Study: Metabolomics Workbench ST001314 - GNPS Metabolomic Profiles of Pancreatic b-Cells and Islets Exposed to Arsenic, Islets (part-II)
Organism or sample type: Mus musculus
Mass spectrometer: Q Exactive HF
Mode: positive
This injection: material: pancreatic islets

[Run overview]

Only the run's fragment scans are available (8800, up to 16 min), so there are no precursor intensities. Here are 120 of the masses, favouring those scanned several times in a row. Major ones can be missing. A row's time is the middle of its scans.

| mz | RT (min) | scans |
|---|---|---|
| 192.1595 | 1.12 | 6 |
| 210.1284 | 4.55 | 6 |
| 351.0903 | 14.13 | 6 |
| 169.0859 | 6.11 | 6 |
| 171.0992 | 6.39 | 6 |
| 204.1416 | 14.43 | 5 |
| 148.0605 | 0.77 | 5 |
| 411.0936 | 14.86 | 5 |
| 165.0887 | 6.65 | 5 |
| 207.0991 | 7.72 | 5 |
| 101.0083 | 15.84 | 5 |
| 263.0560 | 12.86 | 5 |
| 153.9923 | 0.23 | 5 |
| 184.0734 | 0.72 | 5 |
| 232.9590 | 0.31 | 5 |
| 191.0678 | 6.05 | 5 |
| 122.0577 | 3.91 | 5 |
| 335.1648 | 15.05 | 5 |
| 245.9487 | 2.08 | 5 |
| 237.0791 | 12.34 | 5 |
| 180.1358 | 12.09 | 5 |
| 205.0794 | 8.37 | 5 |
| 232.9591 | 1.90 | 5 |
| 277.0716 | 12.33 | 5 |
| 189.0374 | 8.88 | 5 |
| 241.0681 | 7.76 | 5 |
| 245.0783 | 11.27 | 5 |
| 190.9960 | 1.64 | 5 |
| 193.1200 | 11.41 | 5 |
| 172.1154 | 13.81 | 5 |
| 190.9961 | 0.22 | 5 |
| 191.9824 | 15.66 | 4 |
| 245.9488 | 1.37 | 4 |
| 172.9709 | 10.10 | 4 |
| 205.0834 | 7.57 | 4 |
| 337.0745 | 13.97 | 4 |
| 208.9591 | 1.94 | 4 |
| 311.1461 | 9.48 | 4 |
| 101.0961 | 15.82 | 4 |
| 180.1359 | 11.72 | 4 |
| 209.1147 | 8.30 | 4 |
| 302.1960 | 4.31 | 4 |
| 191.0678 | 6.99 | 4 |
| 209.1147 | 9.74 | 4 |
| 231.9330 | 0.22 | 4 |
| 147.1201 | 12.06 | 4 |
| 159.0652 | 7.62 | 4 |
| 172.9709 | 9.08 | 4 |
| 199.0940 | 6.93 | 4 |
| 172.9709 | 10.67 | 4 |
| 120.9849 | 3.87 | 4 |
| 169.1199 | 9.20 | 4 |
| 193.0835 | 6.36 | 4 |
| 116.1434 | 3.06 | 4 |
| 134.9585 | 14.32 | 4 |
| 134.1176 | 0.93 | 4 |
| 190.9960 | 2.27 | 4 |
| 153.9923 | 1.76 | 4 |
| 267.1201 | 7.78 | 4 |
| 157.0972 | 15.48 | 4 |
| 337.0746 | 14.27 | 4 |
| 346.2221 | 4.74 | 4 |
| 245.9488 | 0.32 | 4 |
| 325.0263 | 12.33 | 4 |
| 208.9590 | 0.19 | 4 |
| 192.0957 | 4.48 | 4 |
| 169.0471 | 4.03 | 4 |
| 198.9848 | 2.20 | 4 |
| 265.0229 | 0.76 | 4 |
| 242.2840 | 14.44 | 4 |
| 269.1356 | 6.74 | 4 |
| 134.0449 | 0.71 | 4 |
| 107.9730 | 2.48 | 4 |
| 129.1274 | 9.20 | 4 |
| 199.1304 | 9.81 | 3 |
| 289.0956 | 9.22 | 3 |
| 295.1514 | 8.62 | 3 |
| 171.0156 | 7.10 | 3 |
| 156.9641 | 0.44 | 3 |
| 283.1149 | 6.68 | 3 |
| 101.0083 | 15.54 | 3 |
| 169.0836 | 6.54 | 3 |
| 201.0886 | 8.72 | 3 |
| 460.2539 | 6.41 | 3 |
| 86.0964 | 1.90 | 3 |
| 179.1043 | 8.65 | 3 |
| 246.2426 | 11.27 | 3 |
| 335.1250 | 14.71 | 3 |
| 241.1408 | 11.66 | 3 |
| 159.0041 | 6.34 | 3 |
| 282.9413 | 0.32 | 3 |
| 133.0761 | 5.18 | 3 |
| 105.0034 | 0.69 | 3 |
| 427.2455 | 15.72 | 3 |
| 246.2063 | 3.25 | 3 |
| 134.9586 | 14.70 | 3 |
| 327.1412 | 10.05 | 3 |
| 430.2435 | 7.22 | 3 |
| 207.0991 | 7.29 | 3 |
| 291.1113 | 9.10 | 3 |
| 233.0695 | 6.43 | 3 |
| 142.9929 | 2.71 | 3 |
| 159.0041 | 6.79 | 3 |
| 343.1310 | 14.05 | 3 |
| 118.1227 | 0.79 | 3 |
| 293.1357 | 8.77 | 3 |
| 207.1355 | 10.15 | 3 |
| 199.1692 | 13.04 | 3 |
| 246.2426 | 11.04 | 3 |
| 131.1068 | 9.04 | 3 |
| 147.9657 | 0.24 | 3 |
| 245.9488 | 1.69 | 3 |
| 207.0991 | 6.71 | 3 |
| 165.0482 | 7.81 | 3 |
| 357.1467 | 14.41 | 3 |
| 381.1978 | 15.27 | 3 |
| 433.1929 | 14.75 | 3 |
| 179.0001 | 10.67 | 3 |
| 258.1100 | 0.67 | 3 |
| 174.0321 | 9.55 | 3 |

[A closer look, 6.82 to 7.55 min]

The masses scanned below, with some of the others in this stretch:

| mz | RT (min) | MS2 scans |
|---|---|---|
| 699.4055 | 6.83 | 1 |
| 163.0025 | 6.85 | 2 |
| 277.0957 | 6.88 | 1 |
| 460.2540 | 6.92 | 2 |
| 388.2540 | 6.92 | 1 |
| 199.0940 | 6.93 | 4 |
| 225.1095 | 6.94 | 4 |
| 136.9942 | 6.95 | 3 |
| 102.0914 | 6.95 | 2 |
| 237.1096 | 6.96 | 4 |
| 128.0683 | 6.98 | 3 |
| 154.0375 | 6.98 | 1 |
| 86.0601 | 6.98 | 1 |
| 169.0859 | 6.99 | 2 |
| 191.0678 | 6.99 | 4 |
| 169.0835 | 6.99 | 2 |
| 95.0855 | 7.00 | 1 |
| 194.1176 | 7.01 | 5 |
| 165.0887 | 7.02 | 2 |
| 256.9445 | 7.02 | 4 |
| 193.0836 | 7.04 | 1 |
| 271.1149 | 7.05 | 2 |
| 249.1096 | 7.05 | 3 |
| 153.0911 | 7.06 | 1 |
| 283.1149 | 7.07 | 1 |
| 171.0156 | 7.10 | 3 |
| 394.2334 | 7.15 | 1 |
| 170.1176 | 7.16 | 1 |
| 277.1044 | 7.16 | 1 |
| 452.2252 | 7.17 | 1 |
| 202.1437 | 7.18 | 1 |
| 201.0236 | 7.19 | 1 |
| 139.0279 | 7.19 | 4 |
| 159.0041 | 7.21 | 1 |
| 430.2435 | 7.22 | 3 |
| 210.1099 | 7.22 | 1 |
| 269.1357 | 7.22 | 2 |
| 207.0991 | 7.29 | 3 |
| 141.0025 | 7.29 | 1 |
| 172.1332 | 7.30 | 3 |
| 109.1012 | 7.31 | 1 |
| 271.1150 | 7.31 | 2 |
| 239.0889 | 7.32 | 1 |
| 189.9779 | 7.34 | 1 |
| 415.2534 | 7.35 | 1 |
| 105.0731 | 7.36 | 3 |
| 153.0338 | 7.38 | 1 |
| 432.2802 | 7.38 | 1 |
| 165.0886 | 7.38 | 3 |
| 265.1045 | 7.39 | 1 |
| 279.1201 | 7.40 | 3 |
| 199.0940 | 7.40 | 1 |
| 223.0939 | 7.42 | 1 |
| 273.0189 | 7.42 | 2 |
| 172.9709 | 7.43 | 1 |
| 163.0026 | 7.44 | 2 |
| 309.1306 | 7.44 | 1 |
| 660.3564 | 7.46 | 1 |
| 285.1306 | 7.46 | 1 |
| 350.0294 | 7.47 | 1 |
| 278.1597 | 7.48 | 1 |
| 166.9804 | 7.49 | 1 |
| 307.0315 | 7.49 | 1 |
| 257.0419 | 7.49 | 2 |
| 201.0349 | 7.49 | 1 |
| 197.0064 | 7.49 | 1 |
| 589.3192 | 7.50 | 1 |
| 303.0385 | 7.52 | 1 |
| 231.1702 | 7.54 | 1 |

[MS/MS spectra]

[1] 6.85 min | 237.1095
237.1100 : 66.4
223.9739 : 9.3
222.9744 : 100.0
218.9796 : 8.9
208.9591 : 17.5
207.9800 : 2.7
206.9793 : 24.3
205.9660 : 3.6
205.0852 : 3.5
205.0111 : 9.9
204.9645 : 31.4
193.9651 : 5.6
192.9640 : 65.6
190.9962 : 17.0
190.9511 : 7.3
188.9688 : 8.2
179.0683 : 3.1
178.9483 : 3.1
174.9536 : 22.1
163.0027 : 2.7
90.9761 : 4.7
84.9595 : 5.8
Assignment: Likely inorganic or metal-containing ion. Confidence 0.80.

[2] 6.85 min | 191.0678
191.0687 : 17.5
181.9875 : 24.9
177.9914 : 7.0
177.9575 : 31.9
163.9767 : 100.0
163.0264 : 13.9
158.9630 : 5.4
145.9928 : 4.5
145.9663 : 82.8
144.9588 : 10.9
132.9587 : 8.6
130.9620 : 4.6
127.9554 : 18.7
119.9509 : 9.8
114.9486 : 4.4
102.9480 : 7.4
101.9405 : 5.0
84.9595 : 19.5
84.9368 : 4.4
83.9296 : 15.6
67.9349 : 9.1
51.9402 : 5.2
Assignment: Likely inorganic or metal-containing ion. Confidence 0.80.

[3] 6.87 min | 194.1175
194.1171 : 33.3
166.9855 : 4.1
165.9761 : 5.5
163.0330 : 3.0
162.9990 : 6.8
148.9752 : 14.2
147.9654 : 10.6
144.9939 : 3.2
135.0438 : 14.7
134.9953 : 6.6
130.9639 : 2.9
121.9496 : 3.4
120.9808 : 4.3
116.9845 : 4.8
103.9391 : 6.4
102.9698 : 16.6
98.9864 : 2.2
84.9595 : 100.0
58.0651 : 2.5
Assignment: Tentative composition C11H16NO2+. The call may need more than this one scan. Some main peaks are unassigned, so the spectrum may be mixed.

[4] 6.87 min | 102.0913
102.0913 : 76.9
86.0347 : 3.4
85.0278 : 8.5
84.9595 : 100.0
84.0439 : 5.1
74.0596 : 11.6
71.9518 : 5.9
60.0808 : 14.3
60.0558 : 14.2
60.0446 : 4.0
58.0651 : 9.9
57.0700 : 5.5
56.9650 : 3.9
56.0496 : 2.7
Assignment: Tentative composition C5H12NO+.

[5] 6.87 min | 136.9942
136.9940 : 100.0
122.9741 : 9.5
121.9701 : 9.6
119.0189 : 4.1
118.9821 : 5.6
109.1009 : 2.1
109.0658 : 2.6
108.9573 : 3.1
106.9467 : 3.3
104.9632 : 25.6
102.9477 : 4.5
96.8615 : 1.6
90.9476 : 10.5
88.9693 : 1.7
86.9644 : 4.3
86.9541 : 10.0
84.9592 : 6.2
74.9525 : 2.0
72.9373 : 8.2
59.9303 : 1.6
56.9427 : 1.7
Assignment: Likely inorganic or metal-containing ion. Confidence 0.80.

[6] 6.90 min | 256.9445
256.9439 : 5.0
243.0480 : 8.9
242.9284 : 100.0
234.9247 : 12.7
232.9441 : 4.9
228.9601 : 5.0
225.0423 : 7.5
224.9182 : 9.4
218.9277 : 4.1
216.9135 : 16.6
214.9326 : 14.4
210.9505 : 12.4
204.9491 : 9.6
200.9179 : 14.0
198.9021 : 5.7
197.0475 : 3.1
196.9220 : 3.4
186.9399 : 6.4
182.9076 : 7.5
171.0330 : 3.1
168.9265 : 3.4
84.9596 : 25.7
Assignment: Likely inorganic or metal-containing ion. Confidence 0.80.

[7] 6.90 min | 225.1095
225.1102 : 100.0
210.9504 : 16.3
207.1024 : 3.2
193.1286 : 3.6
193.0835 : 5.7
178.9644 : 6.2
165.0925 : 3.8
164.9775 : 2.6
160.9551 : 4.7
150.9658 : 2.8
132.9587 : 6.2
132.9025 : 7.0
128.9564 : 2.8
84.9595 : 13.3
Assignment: Likely formula C10H18O4 ([M+Na]+, ion C10H18NaO4+).

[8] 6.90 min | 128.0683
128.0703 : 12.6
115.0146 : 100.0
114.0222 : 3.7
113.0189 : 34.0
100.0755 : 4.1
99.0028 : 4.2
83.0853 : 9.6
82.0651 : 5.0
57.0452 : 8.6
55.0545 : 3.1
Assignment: The ion is C4H11NNaO2+. Another ion of the same compound would help confirm this. Some main peaks are unassigned, so the spectrum may be mixed.

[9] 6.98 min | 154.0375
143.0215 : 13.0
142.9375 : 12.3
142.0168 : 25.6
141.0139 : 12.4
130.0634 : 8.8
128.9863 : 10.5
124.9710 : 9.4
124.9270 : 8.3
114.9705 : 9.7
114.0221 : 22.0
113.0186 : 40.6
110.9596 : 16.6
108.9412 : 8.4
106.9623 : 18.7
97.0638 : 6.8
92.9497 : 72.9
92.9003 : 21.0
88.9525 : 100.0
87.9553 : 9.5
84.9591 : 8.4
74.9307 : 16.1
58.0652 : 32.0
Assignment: Unknown.

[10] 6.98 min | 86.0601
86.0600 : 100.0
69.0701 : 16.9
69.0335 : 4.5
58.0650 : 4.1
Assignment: Likely formula C4H7NO ([M+H]+, ion C4H8NO+).

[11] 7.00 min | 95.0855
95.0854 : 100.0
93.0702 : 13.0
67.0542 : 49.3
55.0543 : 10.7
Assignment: The ion is C7H11+. Confidence 0.99.
Peak formulas, by exact mass: 55.0543 C4H7+ | 67.0542 C5H7+ | 95.0854 precursor

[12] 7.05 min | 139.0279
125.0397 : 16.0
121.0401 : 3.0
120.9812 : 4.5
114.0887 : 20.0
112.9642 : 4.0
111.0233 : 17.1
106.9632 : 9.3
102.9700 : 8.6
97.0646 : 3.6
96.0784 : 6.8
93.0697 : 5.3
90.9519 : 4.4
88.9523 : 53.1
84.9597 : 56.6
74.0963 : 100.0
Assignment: Unknown.

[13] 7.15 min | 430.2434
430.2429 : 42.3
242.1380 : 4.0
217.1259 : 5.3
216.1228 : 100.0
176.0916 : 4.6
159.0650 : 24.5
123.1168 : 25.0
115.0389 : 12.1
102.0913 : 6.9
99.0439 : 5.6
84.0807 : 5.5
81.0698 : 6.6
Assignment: The ion is C21H36NO8+. Confidence 0.99. Class: Carboxylic acids and derivatives.
Peak formulas, by exact mass: 81.0698 C6H9+ | 84.0807 C5H10N+ | 99.0439 C5H7O2+ | 102.0913 C5H12NO+ | 115.0389 C5H7O3+ | 123.1168 C9H15+ | 159.0650 C7H11O4+ | 176.0916 C7H14NO4+ | 216.1228 C10H18NO4+ | 430.2429 precursor

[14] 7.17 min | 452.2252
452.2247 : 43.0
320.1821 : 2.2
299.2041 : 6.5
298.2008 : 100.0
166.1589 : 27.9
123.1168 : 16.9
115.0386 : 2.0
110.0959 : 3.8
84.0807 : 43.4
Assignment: Tentatively COC(=O)CCC(=O)OCCN1C(C)(C)CC(OC(=O)CCC(=O)OC)CC1(C)C (C21H35NO8, [M+Na]+). Confidence 0.52.
Peak formulas, by exact mass: 84.0807 C5H10N+ | 123.1168 C9H15+ | 166.1589 C11H20N+ | 298.2008 C16H28NO4+ | 452.2247 precursor
Structure candidates for C21H35NO8 [M+Na]+, most likely first: COC(=O)CCC(=O)OCCN1C(C)(C)CC(OC(=O)CCC(=O)OC)CC1(C)C: 52% | other: 48%

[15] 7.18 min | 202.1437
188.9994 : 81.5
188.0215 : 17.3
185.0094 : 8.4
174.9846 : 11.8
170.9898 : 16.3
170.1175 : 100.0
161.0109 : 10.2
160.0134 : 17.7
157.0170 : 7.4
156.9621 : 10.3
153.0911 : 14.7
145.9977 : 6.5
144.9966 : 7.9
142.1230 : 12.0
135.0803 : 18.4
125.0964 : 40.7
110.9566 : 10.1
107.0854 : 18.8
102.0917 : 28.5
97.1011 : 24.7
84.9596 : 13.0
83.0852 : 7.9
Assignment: The ion is C10H20NO3+. Confidence 0.98.
Peak formulas, by exact mass: 83.0852 C6H11+ | 97.1011 C7H13+ | 102.0917 C5H12NO+ | 107.0854 C8H11+ | 125.0964 C8H13O+ | 135.0803 C9H11O+ | 142.1230 C8H16NO+ | 153.0911 C9H13O2+ | 170.1175 C9H16NO2+

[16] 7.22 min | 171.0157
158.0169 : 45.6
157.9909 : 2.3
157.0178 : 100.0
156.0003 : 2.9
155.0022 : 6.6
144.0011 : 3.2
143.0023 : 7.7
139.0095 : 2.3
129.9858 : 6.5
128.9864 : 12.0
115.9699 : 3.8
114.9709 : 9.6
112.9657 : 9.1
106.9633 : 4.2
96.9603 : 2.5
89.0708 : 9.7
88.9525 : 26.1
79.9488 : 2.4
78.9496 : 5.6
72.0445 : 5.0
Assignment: No annotation.

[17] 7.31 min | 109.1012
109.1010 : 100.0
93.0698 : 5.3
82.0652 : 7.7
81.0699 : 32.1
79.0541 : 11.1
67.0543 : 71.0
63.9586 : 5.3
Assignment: The ion is C8H13+. Confidence 1.00.
Peak formulas, by exact mass: 67.0543 C5H7+ | 79.0541 C6H7+ | 81.0699 C6H9+ | 93.0698 C7H9+ | 109.1010 precursor

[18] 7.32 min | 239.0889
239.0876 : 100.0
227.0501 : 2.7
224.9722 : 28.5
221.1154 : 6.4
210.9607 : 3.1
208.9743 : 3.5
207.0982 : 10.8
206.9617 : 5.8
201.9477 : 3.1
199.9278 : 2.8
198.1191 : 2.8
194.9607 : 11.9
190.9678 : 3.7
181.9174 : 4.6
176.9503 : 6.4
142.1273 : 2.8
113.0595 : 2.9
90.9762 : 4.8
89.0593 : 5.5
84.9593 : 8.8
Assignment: No annotation.

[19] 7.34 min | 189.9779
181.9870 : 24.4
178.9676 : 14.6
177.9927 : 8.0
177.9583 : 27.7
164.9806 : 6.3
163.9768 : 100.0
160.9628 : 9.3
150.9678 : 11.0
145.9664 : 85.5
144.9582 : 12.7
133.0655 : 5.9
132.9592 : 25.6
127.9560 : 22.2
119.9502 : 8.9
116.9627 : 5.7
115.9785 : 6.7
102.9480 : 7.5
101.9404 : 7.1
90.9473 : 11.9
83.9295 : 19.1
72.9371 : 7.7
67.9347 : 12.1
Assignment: Likely inorganic or metal-containing ion. Confidence 0.65.

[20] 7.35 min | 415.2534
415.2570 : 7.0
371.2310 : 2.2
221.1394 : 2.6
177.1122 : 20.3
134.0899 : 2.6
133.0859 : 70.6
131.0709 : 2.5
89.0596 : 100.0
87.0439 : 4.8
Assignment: Putatively Nonaethylene glycol (C18H38O10, [M+H]+): OCCOCCOCCOCCOCCOCCOCCOCCOCCO.
Peak formulas, by exact mass: 87.0439 C4H7O2+ | 89.0596 C4H9O2+ | 131.0709 C6H11O3+ | 133.0859 C6H13O3+ | 177.1122 C8H17O4+ | 415.2570 precursor

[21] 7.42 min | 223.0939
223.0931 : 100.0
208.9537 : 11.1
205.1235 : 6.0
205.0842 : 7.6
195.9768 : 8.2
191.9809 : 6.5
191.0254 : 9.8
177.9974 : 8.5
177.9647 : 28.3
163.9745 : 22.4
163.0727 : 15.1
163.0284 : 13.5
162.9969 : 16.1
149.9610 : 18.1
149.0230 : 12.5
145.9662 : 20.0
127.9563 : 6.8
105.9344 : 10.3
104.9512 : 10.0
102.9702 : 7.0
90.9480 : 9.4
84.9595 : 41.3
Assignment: Precursor loses H2O to 205.0842, C2H4O2 to 163.0727.

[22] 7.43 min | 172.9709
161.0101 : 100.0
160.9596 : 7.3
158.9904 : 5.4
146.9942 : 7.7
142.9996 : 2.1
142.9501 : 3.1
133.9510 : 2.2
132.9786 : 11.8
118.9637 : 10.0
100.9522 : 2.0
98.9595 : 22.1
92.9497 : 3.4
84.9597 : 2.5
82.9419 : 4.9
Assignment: Likely inorganic or metal-containing ion. Confidence 0.80.

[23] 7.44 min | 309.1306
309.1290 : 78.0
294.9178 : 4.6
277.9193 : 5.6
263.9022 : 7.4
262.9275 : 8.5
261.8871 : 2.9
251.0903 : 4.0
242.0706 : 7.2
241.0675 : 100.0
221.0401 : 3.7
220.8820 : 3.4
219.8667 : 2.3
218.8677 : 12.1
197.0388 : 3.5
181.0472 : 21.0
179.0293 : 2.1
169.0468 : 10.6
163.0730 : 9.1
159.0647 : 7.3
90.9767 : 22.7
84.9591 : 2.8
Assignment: Tentative composition C14H22NaO6+. Confidence 0.80.
Peak formulas, by exact mass: 159.0647 C7H11O4+ | 163.0730 C8H12NaO2+ | 169.0468 C6H10NaO4+ | 181.0472 C7H10NaO4+ | 241.0675 C9H14NaO6+ | 309.1290 precursor

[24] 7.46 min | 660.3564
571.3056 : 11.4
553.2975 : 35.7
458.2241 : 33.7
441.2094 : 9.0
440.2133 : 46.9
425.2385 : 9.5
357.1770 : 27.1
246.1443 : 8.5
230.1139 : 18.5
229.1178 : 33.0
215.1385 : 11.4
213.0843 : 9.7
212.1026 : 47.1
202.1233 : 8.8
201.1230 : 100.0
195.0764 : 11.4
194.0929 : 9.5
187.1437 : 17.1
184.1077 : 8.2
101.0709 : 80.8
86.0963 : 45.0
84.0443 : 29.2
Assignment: Likely formula C28H49N7O11 ([M+H]+, ion C28H50N7O11+). Confidence 1.00.
Peak formulas, by exact mass: 84.0443 C4H6NO+ | 86.0963 C5H12N+ | 101.0709 C4H9N2O+ | 184.1077 C8H14N3O2+ | 187.1437 C9H19N2O2+ | 194.0929 C9H12N3O2+ | 195.0764 C9H11N2O3+ | 201.1230 C9H17N2O3+ | 202.1233 C13H16NO+ | 212.1026 C9H14N3O3+ | 215.1385 C10H19N2O3+ | 229.1178 C10H17N2O4+ | 246.1443 C10H20N3O4+ | 357.1770 C15H25N4O6+ | 441.2094 C18H29N6O7+ | 458.2241 C19H32N5O8+ | 553.2975 C25H41N6O8+

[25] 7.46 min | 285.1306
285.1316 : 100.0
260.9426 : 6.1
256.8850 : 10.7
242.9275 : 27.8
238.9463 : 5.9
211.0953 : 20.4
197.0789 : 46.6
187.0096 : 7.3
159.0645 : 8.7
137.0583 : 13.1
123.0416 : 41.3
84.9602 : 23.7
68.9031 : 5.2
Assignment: Likely formula C12H22O6 ([M+Na]+, ion C12H22NaO6+). Confidence 0.71.
Peak formulas, by exact mass: 123.0416 C5H8NaO2+ | 159.0645 C7H11O4+ | 197.0789 C8H14NaO4+ | 211.0953 C11H15O4+ | 285.1316 precursor

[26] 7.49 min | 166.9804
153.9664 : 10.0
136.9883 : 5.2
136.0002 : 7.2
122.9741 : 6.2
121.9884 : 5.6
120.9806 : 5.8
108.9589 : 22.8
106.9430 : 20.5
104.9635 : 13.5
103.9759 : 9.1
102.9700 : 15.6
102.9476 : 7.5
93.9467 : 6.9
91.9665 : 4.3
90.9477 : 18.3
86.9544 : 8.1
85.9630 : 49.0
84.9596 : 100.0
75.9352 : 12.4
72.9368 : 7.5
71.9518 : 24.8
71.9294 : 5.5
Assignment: Likely inorganic or metal-containing ion. Confidence 0.80.

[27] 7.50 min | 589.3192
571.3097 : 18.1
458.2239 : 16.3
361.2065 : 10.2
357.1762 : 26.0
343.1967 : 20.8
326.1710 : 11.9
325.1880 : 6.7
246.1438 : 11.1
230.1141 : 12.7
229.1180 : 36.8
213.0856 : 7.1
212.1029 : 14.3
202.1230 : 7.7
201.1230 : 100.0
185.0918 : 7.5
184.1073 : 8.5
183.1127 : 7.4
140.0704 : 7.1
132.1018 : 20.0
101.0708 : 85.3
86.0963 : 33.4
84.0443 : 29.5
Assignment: Likely formula C25H44N6O10 ([M+H]+, ion C25H45N6O10+). Confidence 1.00.
Peak formulas, by exact mass: 84.0443 C4H6NO+ | 86.0963 C5H12N+ | 101.0708 C4H9N2O+ | 132.1018 C6H14NO2+ | 140.0704 C7H10NO2+ | 183.1127 C9H15N2O2+ | 184.1073 C8H14N3O2+ | 185.0918 C8H13N2O3+ | 201.1230 C9H17N2O3+ | 202.1230 C13H16NO+ | 212.1029 C9H14N3O3+ | 229.1180 C10H17N2O4+ | 230.1141 C9H16N3O4+ | 246.1438 C10H20N3O4+ | 326.1710 C15H24N3O5+ | 458.2239 C19H32N5O8+ | 571.3097 C25H43N6O9+

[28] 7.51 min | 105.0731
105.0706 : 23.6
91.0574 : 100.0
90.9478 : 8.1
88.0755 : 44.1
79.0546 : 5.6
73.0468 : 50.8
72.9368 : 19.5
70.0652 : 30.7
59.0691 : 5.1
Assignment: Precursor loses CH4O to 73.0468.

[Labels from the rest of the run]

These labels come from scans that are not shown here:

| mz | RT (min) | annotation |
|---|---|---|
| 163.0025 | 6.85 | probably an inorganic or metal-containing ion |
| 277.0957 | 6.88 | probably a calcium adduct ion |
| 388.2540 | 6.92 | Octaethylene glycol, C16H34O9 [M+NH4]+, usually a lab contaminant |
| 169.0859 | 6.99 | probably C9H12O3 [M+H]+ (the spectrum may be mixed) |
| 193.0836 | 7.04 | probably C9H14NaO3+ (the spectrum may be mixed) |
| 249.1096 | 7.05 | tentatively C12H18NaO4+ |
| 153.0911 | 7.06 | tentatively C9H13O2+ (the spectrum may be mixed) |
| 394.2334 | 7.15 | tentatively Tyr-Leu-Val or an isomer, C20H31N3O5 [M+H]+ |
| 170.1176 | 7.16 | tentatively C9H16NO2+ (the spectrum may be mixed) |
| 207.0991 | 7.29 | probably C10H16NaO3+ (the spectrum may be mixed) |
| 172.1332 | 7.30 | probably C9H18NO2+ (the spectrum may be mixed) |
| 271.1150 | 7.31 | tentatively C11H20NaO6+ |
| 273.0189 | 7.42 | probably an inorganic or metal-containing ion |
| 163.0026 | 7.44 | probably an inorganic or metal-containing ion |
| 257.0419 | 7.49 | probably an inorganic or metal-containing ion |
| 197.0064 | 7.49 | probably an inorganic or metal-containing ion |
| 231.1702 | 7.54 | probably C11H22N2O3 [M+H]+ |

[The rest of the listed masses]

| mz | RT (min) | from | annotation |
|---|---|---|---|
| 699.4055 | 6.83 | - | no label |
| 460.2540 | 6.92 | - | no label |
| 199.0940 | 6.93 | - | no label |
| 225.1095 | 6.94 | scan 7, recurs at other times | probably C10H18O4 [M+Na]+ (perhaps background, or a peak's tail) |
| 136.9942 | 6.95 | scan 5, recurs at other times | probably an inorganic or metal-containing ion (perhaps background, or a peak's tail) |
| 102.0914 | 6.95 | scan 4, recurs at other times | tentatively C5H12NO+ (perhaps background, or a peak's tail) |
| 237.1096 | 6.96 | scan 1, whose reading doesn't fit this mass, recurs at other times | no label (perhaps background, or a peak's tail) |
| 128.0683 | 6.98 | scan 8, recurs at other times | probably C4H11NNaO2+ (the spectrum may be mixed) (perhaps background, or a peak's tail) |
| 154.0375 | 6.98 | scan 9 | no label |
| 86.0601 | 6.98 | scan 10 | probably C4H7NO [M+H]+ |
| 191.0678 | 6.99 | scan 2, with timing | probably [M+Na]+ of the molecule that gives 169.0859 (C9H12O3) |
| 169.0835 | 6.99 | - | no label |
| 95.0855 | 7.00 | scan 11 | C7H11+ |
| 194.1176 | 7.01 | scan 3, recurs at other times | tentatively C11H16NO2+ (the spectrum may be mixed) (perhaps background, or a peak's tail) |
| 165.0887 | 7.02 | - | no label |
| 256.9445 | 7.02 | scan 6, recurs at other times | probably an inorganic or metal-containing ion (perhaps background, or a peak's tail) |
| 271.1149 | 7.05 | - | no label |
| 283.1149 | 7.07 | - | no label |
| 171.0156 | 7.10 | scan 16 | no label |
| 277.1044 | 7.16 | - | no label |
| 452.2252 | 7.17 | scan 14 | tentatively COC(=O)CCC(=O)OCCN1C(C)(C)CC(OC(=O)CCC(=O)OC)CC1(C)C, C21H35NO8 [M+Na]+, usually a lab contaminant |
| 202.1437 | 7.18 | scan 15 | C10H20NO3+ |
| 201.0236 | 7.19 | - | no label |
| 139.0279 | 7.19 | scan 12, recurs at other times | no label (perhaps background, or a peak's tail) |
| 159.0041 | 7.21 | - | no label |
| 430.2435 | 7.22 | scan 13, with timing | probably [M+H]+ of the molecule that gives 452.2252 (C21H35NO8), usually a lab contaminant |
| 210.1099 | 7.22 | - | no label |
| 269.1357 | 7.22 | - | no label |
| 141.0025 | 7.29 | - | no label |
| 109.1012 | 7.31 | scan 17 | C8H13+ |
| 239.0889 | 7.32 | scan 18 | no label |
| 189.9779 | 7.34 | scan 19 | probably an inorganic or metal-containing ion |
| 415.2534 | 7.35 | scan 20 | putatively Nonaethylene glycol, C18H38O10 [M+H]+, usually a lab contaminant |
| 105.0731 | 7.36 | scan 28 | no label |
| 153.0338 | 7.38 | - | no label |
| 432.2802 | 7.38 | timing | probably [M+NH4]+ of the molecule that gives 415.2534 (putatively Nonaethylene glycol), usually a lab contaminant |
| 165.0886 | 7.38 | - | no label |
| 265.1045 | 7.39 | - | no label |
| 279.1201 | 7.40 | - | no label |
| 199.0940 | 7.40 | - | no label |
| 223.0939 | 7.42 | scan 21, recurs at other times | no label (perhaps background, or a peak's tail) |
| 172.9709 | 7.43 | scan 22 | probably an inorganic or metal-containing ion |
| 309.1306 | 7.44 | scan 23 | tentatively C14H22NaO6+ |
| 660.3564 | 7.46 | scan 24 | probably C28H49N7O11 [M+H]+ |
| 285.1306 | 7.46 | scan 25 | probably C12H22O6 [M+Na]+ |
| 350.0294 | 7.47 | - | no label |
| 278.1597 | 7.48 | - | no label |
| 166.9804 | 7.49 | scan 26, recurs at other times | probably an inorganic or metal-containing ion (perhaps background, or a peak's tail) |
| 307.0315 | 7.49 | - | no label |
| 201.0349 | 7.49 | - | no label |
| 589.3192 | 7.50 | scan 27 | probably C25H44N6O10 [M+H]+ |
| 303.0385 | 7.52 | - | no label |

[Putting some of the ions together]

- At 6.99 min, 2 masses probably come from one molecule, C9H12O3: 169.0859 [M+H]+ and 191.0678 [M+Na]+.
- At 7.17 min, 2 masses probably come from one molecule, tentatively COC(=O)CCC(=O)OCCN1C(C)(C)CC(OC(=O)CCC(=O)OC)CC1(C)C (C21H35NO8), usually a lab contaminant: 452.2252 [M+Na]+ and 430.2435 [M+H]+.
- At 7.35 min, 2 masses probably come from one molecule, putatively Nonaethylene glycol (C18H38O10), usually a lab contaminant: 415.2534 [M+H]+ and 432.2802 [M+NH4]+.